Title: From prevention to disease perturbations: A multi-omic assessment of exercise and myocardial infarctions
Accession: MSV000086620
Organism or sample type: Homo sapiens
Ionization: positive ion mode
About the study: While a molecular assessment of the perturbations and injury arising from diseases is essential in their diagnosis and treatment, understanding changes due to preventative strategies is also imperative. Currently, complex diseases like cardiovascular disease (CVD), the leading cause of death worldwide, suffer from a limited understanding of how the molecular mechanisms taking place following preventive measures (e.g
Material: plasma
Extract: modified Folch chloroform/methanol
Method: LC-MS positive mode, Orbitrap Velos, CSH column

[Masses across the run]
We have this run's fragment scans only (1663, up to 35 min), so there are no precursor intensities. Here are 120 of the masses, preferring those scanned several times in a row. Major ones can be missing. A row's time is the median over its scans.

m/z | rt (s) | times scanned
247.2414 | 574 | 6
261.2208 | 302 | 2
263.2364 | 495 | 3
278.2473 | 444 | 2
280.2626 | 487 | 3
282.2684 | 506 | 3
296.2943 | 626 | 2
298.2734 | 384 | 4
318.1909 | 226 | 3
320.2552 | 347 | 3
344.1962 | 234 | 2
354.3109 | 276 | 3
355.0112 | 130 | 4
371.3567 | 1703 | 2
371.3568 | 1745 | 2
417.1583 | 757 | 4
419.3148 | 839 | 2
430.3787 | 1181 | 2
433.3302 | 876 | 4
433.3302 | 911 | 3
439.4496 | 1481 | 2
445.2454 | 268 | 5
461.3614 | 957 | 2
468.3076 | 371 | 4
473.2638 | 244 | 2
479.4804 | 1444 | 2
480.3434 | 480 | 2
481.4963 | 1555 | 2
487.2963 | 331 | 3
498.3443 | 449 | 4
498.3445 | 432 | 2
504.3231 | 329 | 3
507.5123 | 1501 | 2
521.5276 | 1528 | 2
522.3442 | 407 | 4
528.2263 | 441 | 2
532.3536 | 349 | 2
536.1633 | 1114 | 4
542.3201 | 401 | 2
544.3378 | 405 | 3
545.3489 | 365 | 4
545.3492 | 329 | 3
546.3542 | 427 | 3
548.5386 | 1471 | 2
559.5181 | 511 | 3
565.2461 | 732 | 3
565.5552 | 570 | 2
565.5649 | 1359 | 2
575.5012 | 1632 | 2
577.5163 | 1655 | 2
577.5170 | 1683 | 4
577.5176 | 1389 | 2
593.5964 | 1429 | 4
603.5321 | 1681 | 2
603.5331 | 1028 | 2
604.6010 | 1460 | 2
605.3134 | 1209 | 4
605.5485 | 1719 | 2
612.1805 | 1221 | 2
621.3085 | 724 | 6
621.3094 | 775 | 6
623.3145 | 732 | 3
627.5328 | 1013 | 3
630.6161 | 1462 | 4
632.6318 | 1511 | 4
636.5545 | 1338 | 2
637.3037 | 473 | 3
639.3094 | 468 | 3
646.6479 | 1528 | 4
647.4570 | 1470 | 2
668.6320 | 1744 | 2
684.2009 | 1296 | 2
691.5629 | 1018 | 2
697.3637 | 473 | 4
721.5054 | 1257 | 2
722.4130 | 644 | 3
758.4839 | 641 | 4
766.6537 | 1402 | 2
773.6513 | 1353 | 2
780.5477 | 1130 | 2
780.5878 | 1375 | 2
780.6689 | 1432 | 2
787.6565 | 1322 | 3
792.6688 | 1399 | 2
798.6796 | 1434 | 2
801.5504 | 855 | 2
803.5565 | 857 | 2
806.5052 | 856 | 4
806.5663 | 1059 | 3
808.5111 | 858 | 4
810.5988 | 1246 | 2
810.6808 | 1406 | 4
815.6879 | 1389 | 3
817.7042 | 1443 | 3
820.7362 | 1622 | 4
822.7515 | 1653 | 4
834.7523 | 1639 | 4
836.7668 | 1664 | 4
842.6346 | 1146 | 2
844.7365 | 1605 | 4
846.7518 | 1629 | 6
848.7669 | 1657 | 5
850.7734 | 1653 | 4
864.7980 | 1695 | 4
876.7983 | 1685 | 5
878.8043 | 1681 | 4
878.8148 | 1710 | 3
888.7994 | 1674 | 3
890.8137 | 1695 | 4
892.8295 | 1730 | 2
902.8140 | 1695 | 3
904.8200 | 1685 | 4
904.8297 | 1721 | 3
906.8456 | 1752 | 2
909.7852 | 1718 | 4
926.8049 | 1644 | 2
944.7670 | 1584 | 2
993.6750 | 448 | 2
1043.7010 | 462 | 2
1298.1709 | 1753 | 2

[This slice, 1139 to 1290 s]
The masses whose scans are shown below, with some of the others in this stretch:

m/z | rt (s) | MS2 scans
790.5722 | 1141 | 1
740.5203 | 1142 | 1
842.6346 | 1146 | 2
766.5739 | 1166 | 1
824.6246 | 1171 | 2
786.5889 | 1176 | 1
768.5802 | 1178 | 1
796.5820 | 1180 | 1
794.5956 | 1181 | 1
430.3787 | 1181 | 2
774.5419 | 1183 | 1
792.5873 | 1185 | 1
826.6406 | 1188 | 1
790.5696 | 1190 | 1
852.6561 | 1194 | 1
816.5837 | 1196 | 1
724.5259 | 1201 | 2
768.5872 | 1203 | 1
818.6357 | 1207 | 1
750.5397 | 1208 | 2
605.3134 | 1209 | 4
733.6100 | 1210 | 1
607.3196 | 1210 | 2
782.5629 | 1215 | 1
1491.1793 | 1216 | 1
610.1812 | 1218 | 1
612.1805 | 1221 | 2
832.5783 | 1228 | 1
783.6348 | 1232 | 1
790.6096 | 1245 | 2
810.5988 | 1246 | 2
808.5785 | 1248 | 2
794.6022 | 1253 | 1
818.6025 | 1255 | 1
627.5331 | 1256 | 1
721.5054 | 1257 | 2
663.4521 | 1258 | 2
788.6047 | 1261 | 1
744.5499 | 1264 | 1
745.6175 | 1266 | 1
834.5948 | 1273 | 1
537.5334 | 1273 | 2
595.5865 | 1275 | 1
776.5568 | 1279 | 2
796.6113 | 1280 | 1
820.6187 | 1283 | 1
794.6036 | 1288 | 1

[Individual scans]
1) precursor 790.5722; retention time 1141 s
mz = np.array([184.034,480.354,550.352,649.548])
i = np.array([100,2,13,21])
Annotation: Tentative composition C46H81NO7P+. Some main peaks are unassigned, so the spectrum may be mixed.

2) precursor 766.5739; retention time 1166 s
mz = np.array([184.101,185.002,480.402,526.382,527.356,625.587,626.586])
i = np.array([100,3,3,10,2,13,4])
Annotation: The ion is C44H81NO7P+. Class: Glycerophospholipids. A better scan would help confirm this.
Annotated peaks:
  626.586: C42H76NO2+ loss of C2H5O5P

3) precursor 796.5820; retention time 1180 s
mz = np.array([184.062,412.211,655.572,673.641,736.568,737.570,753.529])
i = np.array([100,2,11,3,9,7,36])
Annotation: Tentative composition C45H83NO8P+.

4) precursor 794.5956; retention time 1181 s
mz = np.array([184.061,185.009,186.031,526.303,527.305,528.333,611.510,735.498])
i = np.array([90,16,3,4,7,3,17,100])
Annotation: Tentative composition C46H83NO7P+. The selected precursor is its M+2 isotope peak.

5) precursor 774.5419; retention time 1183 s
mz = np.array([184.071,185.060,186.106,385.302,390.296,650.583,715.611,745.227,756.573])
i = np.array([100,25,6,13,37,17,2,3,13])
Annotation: Tentative composition C45H77NO7P+.

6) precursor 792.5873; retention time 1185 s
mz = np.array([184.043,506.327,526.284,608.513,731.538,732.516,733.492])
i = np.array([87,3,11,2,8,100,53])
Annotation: Tentative composition C46H83NO7P+. Some main peaks are unassigned, so the spectrum may be mixed.

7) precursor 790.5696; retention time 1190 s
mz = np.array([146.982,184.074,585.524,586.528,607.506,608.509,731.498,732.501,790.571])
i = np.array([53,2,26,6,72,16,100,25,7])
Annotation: Likely formula C44H82NO7P ([M+Na]+, ion C44H82NNaO7P+). Class: Glycerophospholipids.
Annotated peaks:
  790.571: C44H82NNaO7P+ (precursor)
  731.498: C41H73NaO7P+ loss of C3H9N
  585.524: C39H69O3+
  146.982: C2H5NaO4P+

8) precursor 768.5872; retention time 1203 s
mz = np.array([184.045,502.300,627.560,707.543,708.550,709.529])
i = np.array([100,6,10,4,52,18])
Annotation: Tentative composition C44H83NO7P+. A better scan would help confirm this.

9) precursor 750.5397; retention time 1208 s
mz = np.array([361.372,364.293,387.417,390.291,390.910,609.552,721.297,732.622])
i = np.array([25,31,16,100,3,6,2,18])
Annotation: Tentative composition C43H77NO7P+. Class: Glycerophospholipids. A better scan would help confirm this.

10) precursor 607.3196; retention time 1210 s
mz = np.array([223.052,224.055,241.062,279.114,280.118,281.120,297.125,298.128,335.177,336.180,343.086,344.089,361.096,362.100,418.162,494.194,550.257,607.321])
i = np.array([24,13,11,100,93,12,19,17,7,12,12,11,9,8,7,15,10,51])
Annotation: Tentative composition C33H51O6P2+. The selected precursor is its M+2 isotope peak.

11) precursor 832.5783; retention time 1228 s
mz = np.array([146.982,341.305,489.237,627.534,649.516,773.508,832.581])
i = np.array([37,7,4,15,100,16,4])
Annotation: A weak lead: PC 38:4, C46H84NO8P, [M+Na]+.
Annotated peaks:
  832.581: C46H84NNaO8P+ (precursor)
  773.508: C43H75NaO8P+ loss of C3H9N
  489.237: C25H39NaO6P+
  341.305: C21H41O3+
  146.982: C2H5NaO4P+

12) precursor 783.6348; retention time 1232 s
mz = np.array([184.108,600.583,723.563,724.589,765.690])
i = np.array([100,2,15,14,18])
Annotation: The ion is C45H88N2O6P+. A better scan would help confirm this.

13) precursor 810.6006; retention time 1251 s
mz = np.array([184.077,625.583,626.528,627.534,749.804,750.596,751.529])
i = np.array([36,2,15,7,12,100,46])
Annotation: Tentative composition C46H85NO8P+. A better scan would help confirm this.

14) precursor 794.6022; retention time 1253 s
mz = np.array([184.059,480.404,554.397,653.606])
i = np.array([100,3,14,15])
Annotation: Tentative composition C46H85NO7P+. A better scan would help confirm this.

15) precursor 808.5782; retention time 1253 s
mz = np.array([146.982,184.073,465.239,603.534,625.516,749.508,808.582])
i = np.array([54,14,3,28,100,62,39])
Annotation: Tentative composition C44H84NNaO8P+. Class: Glycerophospholipids.
Annotated peaks:
  808.582: C44H84NNaO8P+ (precursor)
  749.508: C41H75NaO8P+ loss of C3H9N
  603.534: C39H71O4+
  146.982: C2H5NaO4P+

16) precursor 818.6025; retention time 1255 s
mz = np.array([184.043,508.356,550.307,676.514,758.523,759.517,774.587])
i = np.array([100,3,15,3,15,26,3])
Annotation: Tentative composition C48H85NO7P+. A better scan would help confirm this.
Annotated peaks:
  758.523: C45H75O7P+•
  550.307: C30H47O7P+•

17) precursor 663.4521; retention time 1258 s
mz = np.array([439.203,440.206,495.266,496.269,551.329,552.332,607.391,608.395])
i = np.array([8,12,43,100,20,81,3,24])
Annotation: [M+H]+ of C42H63O4P, probably Tris(2,4-di-tert-butylphenyl)phosphate, CC(C)(C)c1ccc(OP(=O)(Oc2ccc(C(C)(C)C)cc2C(C)(C)C)Oc2ccc(C(C)(C)C)cc2C(C)(C)C)c(C(C)(C)C)c1.

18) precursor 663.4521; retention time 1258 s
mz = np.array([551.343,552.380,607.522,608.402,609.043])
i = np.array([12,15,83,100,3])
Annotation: The ion is C42H64O4P+. A better scan would help confirm this. Some main peaks are unassigned, so the spectrum may be mixed.

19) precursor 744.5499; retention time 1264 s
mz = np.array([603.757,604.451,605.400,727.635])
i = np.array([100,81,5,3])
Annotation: Tentative composition C41H79NO8P+. A better scan would help confirm this. Some main peaks are unassigned, so the spectrum may be mixed.

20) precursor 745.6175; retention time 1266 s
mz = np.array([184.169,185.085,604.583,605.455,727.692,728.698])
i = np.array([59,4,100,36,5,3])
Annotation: Tentative composition C42H86N2O6P+. A better scan would help confirm this.
Annotated peaks:
  184.169: C11H22NO+

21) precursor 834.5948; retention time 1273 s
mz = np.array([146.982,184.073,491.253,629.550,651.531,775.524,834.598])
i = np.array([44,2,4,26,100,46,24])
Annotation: Tentative composition C46H86NNaO8P+.
Annotated peaks:
  834.598: C46H86NNaO8P+ (precursor)
  775.524: C43H77NaO8P+ loss of C3H9N
  629.550: C41H73O4+
  146.982: C2H5NaO4P+

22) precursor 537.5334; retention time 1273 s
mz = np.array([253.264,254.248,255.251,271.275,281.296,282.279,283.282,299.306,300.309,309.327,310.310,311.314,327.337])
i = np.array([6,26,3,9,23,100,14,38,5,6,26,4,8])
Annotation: Tentatively N-[2-(hexadecanoylamino)ethyl]hexadecanamide, CCCCCCCCCCCCCCCC(=O)NCCNC(=O)CCCCCCCCCCCCCCC or a related isomer (C34H68N2O2, [M+H]+). Class: Fatty Acyls.
Annotated peaks:
  327.337: C20H43N2O+
  310.310: C20H40NO+
  309.327: C20H41N2+
  299.306: C18H39N2O+
  282.279: C18H36NO+
  281.296: C18H37N2+
  271.275: C16H35N2O+
  254.248: C16H32NO+
  253.264: C16H33N2+

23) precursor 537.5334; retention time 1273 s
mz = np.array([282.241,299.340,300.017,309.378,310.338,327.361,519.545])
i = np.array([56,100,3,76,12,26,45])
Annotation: The ion is C34H69N2O2+. A better scan would help confirm this.

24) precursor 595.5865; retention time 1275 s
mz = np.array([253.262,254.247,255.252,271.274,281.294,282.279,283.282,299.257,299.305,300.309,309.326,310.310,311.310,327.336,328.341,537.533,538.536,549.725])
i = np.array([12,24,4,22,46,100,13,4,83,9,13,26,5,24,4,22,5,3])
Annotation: Tentative formulas, best first: C36H75N4O2+ 0.29. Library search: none.

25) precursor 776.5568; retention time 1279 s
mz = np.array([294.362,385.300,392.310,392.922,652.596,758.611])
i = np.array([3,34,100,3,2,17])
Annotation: The ion is C45H79NO7P+. A better scan would help confirm this.

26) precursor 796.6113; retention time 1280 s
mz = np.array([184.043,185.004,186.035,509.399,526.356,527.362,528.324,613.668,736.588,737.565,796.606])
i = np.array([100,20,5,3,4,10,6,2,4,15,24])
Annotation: Tentative composition C46H85NO7P+. The selected precursor is its M+2 isotope peak.

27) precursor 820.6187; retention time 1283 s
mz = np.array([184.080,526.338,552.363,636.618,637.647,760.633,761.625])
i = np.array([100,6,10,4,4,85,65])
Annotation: Tentative composition C48H87NO7P+.

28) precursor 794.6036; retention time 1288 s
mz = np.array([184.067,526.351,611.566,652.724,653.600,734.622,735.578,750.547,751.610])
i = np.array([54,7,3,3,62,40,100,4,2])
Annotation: The ion is C46H85NO7P+. A better scan would help confirm this. Some main peaks are unassigned, so the spectrum may be mixed.

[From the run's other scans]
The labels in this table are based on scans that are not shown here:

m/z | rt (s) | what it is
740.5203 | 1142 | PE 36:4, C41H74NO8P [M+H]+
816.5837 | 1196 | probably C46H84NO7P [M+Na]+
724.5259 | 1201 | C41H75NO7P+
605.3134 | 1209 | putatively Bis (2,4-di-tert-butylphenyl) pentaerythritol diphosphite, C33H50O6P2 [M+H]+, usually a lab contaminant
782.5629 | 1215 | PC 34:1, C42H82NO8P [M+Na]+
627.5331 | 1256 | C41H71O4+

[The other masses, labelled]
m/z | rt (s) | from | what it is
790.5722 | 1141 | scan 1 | tentatively C46H81NO7P+ (the spectrum may be mixed)
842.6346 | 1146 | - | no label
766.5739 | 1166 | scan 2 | probably C44H81NO7P+
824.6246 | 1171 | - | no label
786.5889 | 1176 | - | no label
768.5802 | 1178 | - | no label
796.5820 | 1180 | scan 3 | tentatively C45H83NO8P+
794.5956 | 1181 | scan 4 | perhaps an isotope peak of C46H83NO7P+
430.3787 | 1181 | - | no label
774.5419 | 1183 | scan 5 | tentatively C45H77NO7P+
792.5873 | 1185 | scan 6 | tentatively C46H83NO7P+ (the spectrum may be mixed)
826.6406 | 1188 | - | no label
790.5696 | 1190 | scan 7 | probably C44H82NO7P [M+Na]+
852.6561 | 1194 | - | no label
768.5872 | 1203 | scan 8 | tentatively C44H83NO7P+
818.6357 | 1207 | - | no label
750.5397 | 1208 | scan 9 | tentatively C43H77NO7P+
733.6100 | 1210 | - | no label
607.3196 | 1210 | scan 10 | perhaps an isotope peak of C33H51O6P2+
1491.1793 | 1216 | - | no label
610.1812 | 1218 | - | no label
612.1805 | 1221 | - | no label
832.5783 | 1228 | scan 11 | tentatively PC 38:4, C46H84NO8P [M+Na]+
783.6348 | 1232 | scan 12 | probably C45H88N2O6P+
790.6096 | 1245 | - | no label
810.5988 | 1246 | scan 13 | tentatively C46H85NO8P+
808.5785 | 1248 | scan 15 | tentatively C44H84NNaO8P+
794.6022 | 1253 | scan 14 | tentatively C46H85NO7P+
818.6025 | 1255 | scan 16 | tentatively C48H85NO7P+
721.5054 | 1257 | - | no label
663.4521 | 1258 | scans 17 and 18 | likely Tris(2,4-di-tert-butylphenyl)phosphate, C42H63O4P [M+H]+, usually a lab contaminant
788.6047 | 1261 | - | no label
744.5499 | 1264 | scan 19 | tentatively C41H79NO8P+ (the spectrum may be mixed)
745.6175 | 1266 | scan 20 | tentatively C42H86N2O6P+
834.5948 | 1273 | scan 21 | tentatively C46H86NNaO8P+
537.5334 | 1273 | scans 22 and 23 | tentatively N-[2-(hexadecanoylamino)ethyl]hexadecanamide or an isomer, C34H68N2O2 [M+H]+, usually a lab contaminant
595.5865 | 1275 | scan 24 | no label
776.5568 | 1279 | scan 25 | probably C45H79NO7P+
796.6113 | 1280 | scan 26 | perhaps an isotope peak of C46H85NO7P+
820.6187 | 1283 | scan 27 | tentatively C48H87NO7P+
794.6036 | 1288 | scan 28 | probably C46H85NO7P+ (the spectrum may be mixed)